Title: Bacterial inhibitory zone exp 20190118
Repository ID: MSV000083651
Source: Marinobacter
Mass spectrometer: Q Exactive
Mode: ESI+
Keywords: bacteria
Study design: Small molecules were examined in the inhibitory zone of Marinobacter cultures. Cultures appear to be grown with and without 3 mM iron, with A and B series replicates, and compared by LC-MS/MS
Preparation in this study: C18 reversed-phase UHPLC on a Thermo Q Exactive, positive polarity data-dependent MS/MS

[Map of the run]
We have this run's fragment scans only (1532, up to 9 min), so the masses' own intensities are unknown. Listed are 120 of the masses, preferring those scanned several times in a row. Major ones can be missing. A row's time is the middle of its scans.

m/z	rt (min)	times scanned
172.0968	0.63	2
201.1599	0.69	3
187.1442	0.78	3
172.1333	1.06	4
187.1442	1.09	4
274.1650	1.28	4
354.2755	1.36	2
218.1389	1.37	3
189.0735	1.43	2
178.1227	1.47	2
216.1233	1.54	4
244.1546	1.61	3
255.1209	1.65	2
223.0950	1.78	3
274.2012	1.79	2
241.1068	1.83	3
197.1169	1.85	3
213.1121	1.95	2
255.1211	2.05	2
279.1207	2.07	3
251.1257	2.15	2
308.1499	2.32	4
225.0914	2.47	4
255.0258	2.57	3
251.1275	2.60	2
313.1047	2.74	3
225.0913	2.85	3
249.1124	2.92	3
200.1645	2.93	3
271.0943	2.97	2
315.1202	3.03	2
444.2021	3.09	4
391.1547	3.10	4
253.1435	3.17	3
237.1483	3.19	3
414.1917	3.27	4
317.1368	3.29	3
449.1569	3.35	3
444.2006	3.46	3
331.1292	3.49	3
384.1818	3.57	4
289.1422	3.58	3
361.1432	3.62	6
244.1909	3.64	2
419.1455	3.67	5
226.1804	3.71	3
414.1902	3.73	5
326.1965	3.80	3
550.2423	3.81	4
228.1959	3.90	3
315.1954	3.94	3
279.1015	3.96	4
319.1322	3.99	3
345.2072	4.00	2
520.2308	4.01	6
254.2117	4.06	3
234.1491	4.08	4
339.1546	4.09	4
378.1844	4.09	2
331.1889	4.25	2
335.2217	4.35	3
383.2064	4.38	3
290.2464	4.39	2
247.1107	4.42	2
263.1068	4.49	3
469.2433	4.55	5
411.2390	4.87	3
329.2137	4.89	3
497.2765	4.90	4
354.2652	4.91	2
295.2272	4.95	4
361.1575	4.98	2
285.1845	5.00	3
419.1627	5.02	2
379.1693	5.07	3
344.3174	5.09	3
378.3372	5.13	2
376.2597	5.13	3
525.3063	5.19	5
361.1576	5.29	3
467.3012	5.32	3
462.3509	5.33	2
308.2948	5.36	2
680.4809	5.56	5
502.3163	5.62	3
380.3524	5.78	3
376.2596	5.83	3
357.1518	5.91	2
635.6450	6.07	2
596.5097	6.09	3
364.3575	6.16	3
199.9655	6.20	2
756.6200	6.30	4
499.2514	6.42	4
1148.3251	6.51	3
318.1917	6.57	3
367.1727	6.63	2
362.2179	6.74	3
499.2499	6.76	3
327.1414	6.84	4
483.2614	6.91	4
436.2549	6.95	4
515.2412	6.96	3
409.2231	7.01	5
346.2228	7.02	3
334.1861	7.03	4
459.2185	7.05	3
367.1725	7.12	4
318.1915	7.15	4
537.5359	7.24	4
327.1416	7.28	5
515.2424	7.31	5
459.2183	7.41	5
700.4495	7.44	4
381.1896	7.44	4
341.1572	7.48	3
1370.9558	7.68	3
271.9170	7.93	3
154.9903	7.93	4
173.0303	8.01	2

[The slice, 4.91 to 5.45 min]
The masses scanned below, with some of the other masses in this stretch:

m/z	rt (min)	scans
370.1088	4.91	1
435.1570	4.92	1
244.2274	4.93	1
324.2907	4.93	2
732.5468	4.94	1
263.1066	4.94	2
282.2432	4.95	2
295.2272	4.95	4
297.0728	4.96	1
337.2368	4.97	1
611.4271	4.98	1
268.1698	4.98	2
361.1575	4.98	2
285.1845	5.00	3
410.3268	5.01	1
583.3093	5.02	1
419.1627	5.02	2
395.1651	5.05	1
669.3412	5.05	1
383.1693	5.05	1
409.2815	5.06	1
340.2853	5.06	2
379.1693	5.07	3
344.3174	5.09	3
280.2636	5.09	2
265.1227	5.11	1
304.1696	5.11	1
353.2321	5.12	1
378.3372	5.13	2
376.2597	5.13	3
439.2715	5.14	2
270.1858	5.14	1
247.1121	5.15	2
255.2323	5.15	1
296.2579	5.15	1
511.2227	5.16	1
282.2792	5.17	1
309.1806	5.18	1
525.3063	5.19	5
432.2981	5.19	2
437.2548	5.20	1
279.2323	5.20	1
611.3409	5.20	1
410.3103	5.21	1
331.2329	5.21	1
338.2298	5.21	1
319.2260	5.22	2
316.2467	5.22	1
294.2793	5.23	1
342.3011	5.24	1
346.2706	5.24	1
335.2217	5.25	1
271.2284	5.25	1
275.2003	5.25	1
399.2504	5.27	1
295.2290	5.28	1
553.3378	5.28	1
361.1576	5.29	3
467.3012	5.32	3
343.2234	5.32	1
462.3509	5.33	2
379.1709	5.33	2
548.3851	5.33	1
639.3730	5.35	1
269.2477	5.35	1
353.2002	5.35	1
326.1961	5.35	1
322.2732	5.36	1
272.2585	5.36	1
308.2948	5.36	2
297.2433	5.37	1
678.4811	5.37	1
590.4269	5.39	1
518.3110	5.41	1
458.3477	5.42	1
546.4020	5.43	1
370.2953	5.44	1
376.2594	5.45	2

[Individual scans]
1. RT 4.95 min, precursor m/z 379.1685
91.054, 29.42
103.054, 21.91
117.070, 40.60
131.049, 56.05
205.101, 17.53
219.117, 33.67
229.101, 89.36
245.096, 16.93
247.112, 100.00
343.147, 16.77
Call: Tentative composition C27H23O2+. This ion alone may not settle the call.
Peak assignments: 91.054 C7H7+ | 103.054 C8H7+ | 117.070 C9H9+ | 131.049 C9H7O+ | 205.101 C16H13+ | 219.117 C17H15+ | 229.101 C18H13+ | 245.096 C18H13O+ | 247.112 C18H15O+ | 343.147 C27H19+

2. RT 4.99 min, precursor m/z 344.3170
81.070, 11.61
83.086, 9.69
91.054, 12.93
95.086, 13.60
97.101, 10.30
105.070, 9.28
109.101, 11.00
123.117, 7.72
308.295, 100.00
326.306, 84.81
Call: C20H42NO3+; most likely C20H41NO3 as [M+H]+. No structure assigned.
Peak assignments: 81.070 C6H9+ | 83.086 C6H11+ | 91.054 C7H7+ | 95.086 C7H11+ | 97.101 C7H13+ | 105.070 C8H9+ | 109.101 C8H13+ | 123.117 C9H15+ | 308.295 C20H38NO+ | 326.306 C20H40NO2+

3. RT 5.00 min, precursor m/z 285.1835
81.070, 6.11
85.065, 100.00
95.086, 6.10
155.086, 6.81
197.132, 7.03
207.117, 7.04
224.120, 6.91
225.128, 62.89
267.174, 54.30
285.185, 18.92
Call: Composition C19H25O2+; not identified further.
Peak assignments: 81.070 C6H9+ | 85.065 C5H9O+ | 95.086 C7H11+ | 155.086 C12H11+ | 197.132 C15H17+ | 207.117 C16H15+ | 225.128 C16H17O+ | 267.174 C19H23O+ | 285.185 precursor

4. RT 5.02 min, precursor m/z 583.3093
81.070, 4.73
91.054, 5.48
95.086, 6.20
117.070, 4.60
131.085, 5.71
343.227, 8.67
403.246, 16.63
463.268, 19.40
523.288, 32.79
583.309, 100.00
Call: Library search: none. Tentative formulas, best first: C30H47O11+ 0.13. Losses from the precursor: C2H4O2 to 523.288, C6H12O6 to 403.246. By mass alone: 117.070 C9H9+, 95.086 C7H11+, 91.054 C7H7+, 81.070 C6H9+.

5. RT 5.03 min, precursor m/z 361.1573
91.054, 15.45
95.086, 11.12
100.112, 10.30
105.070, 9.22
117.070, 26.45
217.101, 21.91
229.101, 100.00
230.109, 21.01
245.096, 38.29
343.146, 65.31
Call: C27H21O+; most likely C27H20O as [M+H]+. No structure assigned.
Peak assignments: 91.054 C7H7+ | 95.086 C7H11+ | 105.070 C8H9+ | 117.070 C9H9+ | 217.101 C17H13+ | 229.101 C18H13+ | 245.096 C18H13O+ | 343.146 C27H19+

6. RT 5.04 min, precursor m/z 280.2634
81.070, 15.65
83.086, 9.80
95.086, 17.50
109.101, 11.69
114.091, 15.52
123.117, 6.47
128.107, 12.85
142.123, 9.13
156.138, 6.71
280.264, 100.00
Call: Composition C18H34NO+; not identified further.
Peak assignments: 81.070 C6H9+ | 83.086 C6H11+ | 95.086 C7H11+ | 109.101 C8H13+ | 114.091 C6H12NO+ | 123.117 C9H15+ | 128.107 C7H14NO+ | 142.123 C8H16NO+ | 156.138 C9H18NO+ | 280.264 precursor

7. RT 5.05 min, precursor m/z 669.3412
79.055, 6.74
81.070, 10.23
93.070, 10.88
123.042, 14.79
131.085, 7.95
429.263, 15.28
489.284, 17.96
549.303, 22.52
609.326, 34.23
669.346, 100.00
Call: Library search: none. Formula: undetermined. By mass alone: 93.070 C7H9+, 81.070 C6H9+, 79.055 C6H7+.

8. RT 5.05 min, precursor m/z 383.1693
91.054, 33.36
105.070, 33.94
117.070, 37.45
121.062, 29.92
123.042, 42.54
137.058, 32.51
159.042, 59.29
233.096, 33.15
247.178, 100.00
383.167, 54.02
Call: Tentative composition C19H27O8+.
Peak assignments: 91.054 C7H7+ | 105.070 C8H9+ | 117.070 C9H9+ | 233.096 C17H13O+ | 383.167 precursor

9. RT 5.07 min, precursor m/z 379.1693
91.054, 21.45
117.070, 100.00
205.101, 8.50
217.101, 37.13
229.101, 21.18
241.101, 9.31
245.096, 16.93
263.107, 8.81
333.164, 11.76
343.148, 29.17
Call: Tentative composition C27H23O2+. This ion alone may not settle the call.
Peak assignments: 91.054 C7H7+ | 117.070 C9H9+ | 205.101 C16H13+ | 217.101 C17H13+ | 229.101 C18H13+ | 241.101 C19H13+ | 245.096 C18H13O+ | 263.107 C18H15O2+ | 333.164 C26H21+ | 343.148 C27H19+

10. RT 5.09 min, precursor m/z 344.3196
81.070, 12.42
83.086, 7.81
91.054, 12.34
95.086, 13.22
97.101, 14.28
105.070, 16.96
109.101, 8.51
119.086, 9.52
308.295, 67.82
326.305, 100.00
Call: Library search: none. Formula: undetermined. By mass alone: 119.086 C9H11+, 109.101 C8H13+, 105.070 C8H9+, 97.101 C7H13+, 95.086 C7H11+, 91.054 C7H7+, 83.086 C6H11+, 81.070 C6H9+.

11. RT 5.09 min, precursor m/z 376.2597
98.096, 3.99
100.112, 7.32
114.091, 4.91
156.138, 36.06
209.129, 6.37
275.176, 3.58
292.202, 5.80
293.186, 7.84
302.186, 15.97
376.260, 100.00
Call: Tentatively CC(C)(C)C(=O)Nc1cc(NC(=O)C(C)(C)C)cc(NC(=O)C(C)(C)C)c1 or a related isomer (C21H33N3O3, [M+H]+). Class: Benzene and substituted derivatives.
Peak assignments: 98.096 C6H12N+ | 100.112 C6H14N+ | 114.091 C6H12NO+ | 156.138 C9H18NO+ | 209.129 C11H17N2O2+ | 275.176 C16H23N2O2+ | 292.202 C16H26N3O2+ | 293.186 C16H25N2O3+ | 302.186 C17H24N3O2+ | 376.260 precursor
Structure candidates for C21H33N3O3 [M+H]+, most likely first: CC(C)(C)C(=O)Nc1cc(NC(=O)C(C)(C)C)cc(NC(=O)C(C)(C)C)c1: 0.18 | not listed: 0.82

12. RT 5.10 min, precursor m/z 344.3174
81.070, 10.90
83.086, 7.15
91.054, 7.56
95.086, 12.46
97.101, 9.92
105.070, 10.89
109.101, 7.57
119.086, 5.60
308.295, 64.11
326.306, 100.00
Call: C20H42NO3+; most likely C20H41NO3 as [M+H]+. No structure assigned. This scan alone may not settle the call.
Peak assignments: 81.070 C6H9+ | 83.086 C6H11+ | 91.054 C7H7+ | 95.086 C7H11+ | 97.101 C7H13+ | 105.070 C8H9+ | 109.101 C8H13+ | 119.086 C9H11+ | 308.295 C20H38NO+ | 326.306 C20H40NO2+

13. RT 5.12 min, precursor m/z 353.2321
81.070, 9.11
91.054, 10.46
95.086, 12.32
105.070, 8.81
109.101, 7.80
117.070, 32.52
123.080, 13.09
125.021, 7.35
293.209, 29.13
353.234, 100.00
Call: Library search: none. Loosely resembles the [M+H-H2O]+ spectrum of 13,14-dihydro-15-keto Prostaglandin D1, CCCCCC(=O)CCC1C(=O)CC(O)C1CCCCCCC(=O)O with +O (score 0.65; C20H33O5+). Tentative formulas, best first: C20H33O5+ 0.41. By mass alone: 105.070 C8H9+, 95.086 C7H11+, 91.054 C7H7+, 81.070 C6H9+.

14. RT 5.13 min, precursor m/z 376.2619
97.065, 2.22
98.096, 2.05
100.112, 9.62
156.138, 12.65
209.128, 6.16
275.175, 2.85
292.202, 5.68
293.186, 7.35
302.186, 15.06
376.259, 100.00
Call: Tentatively CC(C)(C)C(=O)Nc1cc(NC(=O)C(C)(C)C)cc(NC(=O)C(C)(C)C)c1 or a related isomer (C21H33N3O3, [M+H]+). Class: Benzene and substituted derivatives.
Peak assignments: 97.065 C6H9O+ | 98.096 C6H12N+ | 100.112 C6H14N+ | 156.138 C9H18NO+ | 209.128 C11H17N2O2+ | 275.175 C16H23N2O2+ | 292.202 C16H26N3O2+ | 293.186 C16H25N2O3+ | 302.186 C17H24N3O2+ | 376.259 precursor
Structure candidates for C21H33N3O3 [M+H]+, most likely first: CC(C)(C)C(=O)Nc1cc(NC(=O)C(C)(C)C)cc(NC(=O)C(C)(C)C)c1: 0.18 | not listed: 0.82

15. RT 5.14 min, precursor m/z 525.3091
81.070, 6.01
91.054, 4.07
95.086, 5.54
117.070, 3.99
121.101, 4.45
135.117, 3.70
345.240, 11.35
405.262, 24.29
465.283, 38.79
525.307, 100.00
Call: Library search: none. Tentative formulas, best first: C28H45O9+ 0.10. By mass alone: 121.101 C9H13+, 117.070 C9H9+, 95.086 C7H11+, 81.070 C6H9+.

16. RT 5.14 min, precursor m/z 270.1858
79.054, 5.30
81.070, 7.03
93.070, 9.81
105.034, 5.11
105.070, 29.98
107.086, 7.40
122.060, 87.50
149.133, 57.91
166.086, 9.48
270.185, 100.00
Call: C18H24NO+; most likely C18H23NO as [M+H]+. No structure assigned. Class: Benzene and substituted derivatives.
Peak assignments: 79.054 C6H7+ | 81.070 C6H9+ | 93.070 C7H9+ | 105.034 C7H5O+ | 105.070 C8H9+ | 107.086 C8H11+ | 122.060 C7H8NO+ | 149.133 C11H17+ | 270.185 precursor

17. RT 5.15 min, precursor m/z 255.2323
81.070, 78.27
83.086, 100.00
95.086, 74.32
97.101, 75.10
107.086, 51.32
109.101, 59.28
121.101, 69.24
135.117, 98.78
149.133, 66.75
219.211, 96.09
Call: Composition C16H31O2+; not identified further. Class: Fatty Acyls.
Peak assignments: 81.070 C6H9+ | 83.086 C6H11+ | 95.086 C7H11+ | 97.101 C7H13+ | 107.086 C8H11+ | 109.101 C8H13+ | 121.101 C9H13+ | 135.117 C10H15+ | 219.211 C16H27+

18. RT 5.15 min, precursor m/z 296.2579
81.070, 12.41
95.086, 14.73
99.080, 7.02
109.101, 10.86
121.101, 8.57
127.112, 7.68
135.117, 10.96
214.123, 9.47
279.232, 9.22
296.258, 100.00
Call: Composition C18H34NO2+; not identified further.
Peak assignments: 81.070 C6H9+ | 95.086 C7H11+ | 99.080 C6H11O+ | 109.101 C8H13+ | 121.101 C9H13+ | 127.112 C8H15O+ | 135.117 C10H15+ | 279.232 C18H31O2+ | 296.258 precursor

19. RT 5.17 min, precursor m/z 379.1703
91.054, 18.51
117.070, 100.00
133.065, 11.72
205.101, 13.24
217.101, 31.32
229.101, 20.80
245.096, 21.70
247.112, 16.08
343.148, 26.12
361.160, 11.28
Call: Tentative composition C27H23O2+. This ion alone may not settle the call.
Peak assignments: 91.054 C7H7+ | 117.070 C9H9+ | 133.065 C9H9O+ | 205.101 C16H13+ | 217.101 C17H13+ | 229.101 C18H13+ | 245.096 C18H13O+ | 247.112 C18H15O+ | 343.148 C27H19+ | 361.160 C27H21O+

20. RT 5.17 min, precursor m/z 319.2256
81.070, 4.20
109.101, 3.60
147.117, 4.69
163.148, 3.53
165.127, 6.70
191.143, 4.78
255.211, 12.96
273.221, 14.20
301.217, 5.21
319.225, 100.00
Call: Composition C20H31O3+; not identified further.
Peak assignments: 81.070 C6H9+ | 109.101 C8H13+ | 147.117 C11H15+ | 163.148 C12H19+ | 165.127 C11H17O+ | 191.143 C13H19O+ | 255.211 C19H27+ | 273.221 C19H29O+ | 301.217 C20H29O2+ | 319.225 precursor

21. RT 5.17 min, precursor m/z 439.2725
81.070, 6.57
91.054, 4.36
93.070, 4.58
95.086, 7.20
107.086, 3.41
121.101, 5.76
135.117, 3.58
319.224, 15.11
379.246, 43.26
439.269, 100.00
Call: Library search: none. Formula: undetermined. By mass alone: 107.086 C8H11+, 95.086 C7H11+, 93.070 C7H9+, 91.054 C7H7+, 81.070 C6H9+.

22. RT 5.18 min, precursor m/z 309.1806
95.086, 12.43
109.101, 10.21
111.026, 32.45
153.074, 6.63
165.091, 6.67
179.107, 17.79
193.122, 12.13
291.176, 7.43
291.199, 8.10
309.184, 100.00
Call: Tentative composition C19H26NaO2+. This ion alone may not settle the call.
Peak assignments: 95.086 C7H11+ | 109.101 C8H13+ | 165.091 C10H13O2+ | 179.107 C11H15O2+ | 193.122 C12H17O2+ | 309.184 precursor

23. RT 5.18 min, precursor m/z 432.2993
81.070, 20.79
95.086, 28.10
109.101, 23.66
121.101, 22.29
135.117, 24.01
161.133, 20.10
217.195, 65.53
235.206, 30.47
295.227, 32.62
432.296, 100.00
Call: C22H42NO7+; most likely C22H38O7 as [M+NH4]+. No structure assigned. This scan alone may not settle the call.
Peak assignments: 81.070 C6H9+ | 95.086 C7H11+ | 109.101 C8H13+ | 121.101 C9H13+ | 135.117 C10H15+ | 161.133 C12H17+ | 217.195 C16H25+ | 235.206 C16H27O+ | 295.227 C18H31O3+ | 432.296 precursor

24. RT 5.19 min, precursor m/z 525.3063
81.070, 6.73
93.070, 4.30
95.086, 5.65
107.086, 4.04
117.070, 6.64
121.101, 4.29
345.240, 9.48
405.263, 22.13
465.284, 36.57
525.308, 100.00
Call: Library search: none. Tentative formulas, best first: C28H45O9+ 0.24. Losses from the precursor: C2H4O2 to 465.284, C6H12O6 to 345.240. By mass alone: 121.101 C9H13+, 117.070 C9H9+, 107.086 C8H11+, 95.086 C7H11+, 93.070 C7H9+, 81.070 C6H9+.

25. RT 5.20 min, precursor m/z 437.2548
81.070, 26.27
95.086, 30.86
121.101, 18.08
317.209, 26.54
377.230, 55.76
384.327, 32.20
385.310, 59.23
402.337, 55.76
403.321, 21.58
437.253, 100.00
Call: Elutes with scan 23, and together they fit one molecule, C22H38O7, as [M+NH4]+ there and [M+Na]+ here. That would make the ion C22H38NaO7+.
Peak assignments: 81.070 C6H9+ | 95.086 C7H11+ | 121.101 C9H13+ | 377.230 C20H34NaO5+ | 437.253 precursor

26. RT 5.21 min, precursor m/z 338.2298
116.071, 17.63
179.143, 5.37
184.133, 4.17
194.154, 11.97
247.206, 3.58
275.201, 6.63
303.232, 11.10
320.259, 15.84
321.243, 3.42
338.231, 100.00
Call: C17H33NNaO4+; most likely C17H33NO4 as [M+Na]+. No structure assigned. Class: Fatty Acyls. This ion alone may not settle the call.
Peak assignments: 116.071 C5H10NO2+ | 179.143 C12H19O+ | 184.133 C10H18NO2+ | 194.154 C12H20NO+ | 247.206 C17H27O+ | 338.231 precursor

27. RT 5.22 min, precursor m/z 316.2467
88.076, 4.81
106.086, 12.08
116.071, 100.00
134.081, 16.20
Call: Elutes with scan 26, and the two masses fit one molecule, C17H33NO4, as [M+Na]+ there and [M+H]+ here. So this ion is probably C17H34NO4+.
Peak assignments: 88.076 C4H10NO+ | 106.086 C4H12NO2+ | 116.071 C5H10NO2+ | 134.081 C5H12NO3+

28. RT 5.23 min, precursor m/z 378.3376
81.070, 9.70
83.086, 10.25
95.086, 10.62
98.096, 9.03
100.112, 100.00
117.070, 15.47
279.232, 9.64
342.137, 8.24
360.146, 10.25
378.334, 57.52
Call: C24H44NO2+; most likely C24H43NO2 as [M+H]+. No structure assigned.
Peak assignments: 81.070 C6H9+ | 83.086 C6H11+ | 95.086 C7H11+ | 98.096 C6H12N+ | 100.112 C6H14N+ | 117.070 C9H9+ | 279.232 C18H31O2+ | 378.334 precursor

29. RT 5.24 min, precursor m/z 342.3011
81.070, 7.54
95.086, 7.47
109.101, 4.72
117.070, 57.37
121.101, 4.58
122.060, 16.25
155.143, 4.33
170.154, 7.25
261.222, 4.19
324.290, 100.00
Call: C20H40NO3+; most likely C20H39NO3 as [M+H]+. No structure assigned.
Peak assignments: 81.070 C6H9+ | 95.086 C7H11+ | 109.101 C8H13+ | 117.070 C9H9+ | 121.101 C9H13+ | 122.060 C7H8NO+ | 155.143 C10H19O+ | 170.154 C10H20NO+ | 261.222 C18H29O+ | 324.290 C20H38NO2+

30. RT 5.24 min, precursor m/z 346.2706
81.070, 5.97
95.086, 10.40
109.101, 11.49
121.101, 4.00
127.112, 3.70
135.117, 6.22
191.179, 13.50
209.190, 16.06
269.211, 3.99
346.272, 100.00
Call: Tentative composition C20H37NNaO2+. This ion alone may not settle the call.
Peak assignments: 81.070 C6H9+ | 95.086 C7H11+ | 109.101 C8H13+ | 121.101 C9H13+ | 127.112 C8H15O+ | 135.117 C10H15+ | 191.179 C14H23+ | 209.190 C14H25O+ | 346.272 precursor

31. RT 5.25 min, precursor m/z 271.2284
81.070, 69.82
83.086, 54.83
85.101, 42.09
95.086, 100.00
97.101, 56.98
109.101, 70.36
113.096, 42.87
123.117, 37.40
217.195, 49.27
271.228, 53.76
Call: C16H31O3+; most likely C16H30O3 as [M+H]+. No structure assigned.
Peak assignments: 81.070 C6H9+ | 83.086 C6H11+ | 85.101 C6H13+ | 95.086 C7H11+ | 97.101 C7H13+ | 109.101 C8H13+ | 113.096 C7H13O+ | 123.117 C9H15+ | 217.195 C16H25+ | 271.228 precursor

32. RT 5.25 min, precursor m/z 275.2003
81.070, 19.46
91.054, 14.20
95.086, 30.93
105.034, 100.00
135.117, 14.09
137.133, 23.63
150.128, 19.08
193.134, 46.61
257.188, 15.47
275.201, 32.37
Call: Composition C18H27O2+; not identified further.
Peak assignments: 81.070 C6H9+ | 91.054 C7H7+ | 95.086 C7H11+ | 105.034 C7H5O+ | 135.117 C10H15+ | 137.133 C10H17+ | 257.188 C18H25O+ | 275.201 precursor

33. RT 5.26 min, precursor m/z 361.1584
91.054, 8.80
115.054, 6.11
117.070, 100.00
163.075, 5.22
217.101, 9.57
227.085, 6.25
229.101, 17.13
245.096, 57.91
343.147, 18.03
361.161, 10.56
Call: Tentative composition C27H21O+. This scan alone may not settle the call.
Peak assignments: 91.054 C7H7+ | 115.054 C9H7+ | 117.070 C9H9+ | 217.101 C17H13+ | 227.085 C18H11+ | 229.101 C18H13+ | 245.096 C18H13O+ | 343.147 C27H19+ | 361.161 precursor

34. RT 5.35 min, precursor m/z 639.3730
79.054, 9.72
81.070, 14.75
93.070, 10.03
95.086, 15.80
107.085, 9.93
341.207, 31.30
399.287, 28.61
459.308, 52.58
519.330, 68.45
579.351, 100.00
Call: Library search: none. Formula: undetermined. Losses from the precursor: C2H4O2 to 579.351, C6H12O6 to 459.308. By mass alone: 95.086 C7H11+, 93.070 C7H9+, 81.070 C6H9+, 79.054 C6H7+.

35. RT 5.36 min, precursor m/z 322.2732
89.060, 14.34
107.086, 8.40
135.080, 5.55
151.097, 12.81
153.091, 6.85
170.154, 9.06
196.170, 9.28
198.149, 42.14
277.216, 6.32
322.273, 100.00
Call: Composition C20H36NO2+; not identified further.
Peak assignments: 107.086 C8H11+ | 135.080 C9H11O+ | 153.091 C9H13O2+ | 170.154 C10H20NO+ | 196.170 C12H22NO+ | 198.149 C11H20NO2+ | 277.216 C18H29O2+ | 322.273 precursor

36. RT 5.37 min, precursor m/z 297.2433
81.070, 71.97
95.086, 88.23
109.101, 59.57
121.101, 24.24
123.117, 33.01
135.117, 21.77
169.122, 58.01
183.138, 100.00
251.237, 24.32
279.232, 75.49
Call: Composition C18H33O3+; not identified further.
Peak assignments: 81.070 C6H9+ | 95.086 C7H11+ | 109.101 C8H13+ | 121.101 C9H13+ | 123.117 C9H15+ | 135.117 C10H15+ | 169.122 C10H17O2+ | 183.138 C11H19O2+ | 251.237 C17H31O+ | 279.232 C18H31O2+

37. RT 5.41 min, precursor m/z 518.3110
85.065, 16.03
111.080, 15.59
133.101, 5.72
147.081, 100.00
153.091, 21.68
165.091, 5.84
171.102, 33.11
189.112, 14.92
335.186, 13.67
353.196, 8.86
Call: C29H44NO7+; most likely C29H40O7 as [M+NH4]+. No structure assigned.
Peak assignments: 85.065 C5H9O+ | 111.080 C7H11O+ | 133.101 C10H13+ | 147.081 C10H11O+ | 153.091 C9H13O2+ | 165.091 C10H13O2+ | 171.102 C9H15O3+ | 189.112 C9H17O4+ | 335.186 C19H27O5+ | 353.196 C19H29O6+

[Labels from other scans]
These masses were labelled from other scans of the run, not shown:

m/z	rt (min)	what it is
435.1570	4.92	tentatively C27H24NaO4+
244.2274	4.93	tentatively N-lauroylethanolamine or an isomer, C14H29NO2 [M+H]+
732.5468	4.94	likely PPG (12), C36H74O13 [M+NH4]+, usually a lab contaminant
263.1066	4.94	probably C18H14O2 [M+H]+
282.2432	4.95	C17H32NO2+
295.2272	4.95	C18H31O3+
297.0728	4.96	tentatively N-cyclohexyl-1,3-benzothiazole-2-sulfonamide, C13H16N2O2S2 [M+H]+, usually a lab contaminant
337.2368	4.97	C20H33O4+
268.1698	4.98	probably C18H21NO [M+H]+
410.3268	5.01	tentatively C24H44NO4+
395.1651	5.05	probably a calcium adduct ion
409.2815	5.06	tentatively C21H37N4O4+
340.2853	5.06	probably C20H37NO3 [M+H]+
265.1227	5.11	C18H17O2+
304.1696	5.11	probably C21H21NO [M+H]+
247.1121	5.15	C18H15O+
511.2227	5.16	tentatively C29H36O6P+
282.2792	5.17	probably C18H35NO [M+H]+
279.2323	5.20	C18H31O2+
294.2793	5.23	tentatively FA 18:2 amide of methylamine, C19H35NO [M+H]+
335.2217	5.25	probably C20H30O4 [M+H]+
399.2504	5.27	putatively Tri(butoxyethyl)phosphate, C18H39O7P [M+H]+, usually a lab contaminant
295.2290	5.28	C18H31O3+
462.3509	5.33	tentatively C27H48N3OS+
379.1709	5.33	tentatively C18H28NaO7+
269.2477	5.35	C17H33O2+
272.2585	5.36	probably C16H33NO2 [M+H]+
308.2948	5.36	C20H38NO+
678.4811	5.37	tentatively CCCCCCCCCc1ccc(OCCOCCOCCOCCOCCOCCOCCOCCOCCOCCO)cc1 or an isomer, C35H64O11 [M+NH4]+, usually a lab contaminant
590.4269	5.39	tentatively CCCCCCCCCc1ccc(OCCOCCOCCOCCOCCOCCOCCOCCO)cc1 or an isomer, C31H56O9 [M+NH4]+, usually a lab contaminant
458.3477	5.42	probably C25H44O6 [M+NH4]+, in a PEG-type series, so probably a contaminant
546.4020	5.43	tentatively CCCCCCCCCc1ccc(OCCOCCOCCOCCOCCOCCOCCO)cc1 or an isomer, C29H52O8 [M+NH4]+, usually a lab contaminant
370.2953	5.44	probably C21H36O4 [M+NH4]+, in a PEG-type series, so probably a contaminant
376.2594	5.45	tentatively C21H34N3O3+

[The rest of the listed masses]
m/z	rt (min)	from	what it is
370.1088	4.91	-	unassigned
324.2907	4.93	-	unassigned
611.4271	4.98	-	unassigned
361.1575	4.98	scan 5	probably C27H20O [M+H]+
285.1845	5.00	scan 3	C19H25O2+
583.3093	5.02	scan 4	unassigned
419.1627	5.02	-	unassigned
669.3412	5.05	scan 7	unassigned
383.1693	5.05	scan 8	tentatively C19H27O8+
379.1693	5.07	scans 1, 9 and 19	tentatively C27H23O2+
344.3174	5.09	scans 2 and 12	probably C20H41NO3 [M+H]+
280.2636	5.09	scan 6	C18H34NO+
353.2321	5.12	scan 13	unassigned
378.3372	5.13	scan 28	probably C24H43NO2 [M+H]+
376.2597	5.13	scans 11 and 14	tentatively CC(C)(C)C(=O)Nc1cc(NC(=O)C(C)(C)C)cc(NC(=O)C(C)(C)C)c1 or an isomer, C21H33N3O3 [M+H]+, usually a lab contaminant
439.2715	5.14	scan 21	unassigned
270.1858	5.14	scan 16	probably C18H23NO [M+H]+
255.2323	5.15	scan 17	C16H31O2+
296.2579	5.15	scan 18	C18H34NO2+
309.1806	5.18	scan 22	tentatively C19H26NaO2+
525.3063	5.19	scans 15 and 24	unassigned
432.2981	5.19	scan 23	probably C22H38O7 [M+NH4]+
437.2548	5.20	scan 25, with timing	probably [M+Na]+ of the molecule that gives 432.2981 (C22H38O7)
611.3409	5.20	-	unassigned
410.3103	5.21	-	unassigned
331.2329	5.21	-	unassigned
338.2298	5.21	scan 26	probably C17H33NO4 [M+Na]+
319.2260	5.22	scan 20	C20H31O3+
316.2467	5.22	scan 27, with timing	probably [M+H]+ of the molecule that gives 338.2298 (C17H33NO4)
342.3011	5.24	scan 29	probably C20H39NO3 [M+H]+
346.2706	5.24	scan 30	tentatively C20H37NNaO2+
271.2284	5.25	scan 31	probably C16H30O3 [M+H]+
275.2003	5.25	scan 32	C18H27O2+
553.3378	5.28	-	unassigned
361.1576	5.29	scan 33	tentatively C27H21O+
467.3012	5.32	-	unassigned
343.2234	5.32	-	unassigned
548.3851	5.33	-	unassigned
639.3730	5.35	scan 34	unassigned
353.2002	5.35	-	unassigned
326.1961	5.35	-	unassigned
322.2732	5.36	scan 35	C20H36NO2+
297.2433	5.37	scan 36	C18H33O3+
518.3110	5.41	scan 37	probably C29H40O7 [M+NH4]+

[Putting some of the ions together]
- At 5.19 min, 2 masses probably come from one molecule, C22H38O7: 432.2981 [M+NH4]+ and 437.2548 [M+Na]+.
- At 5.21 min, 2 masses probably come from one molecule, C17H33NO4: 338.2298 [M+Na]+ and 316.2467 [M+H]+.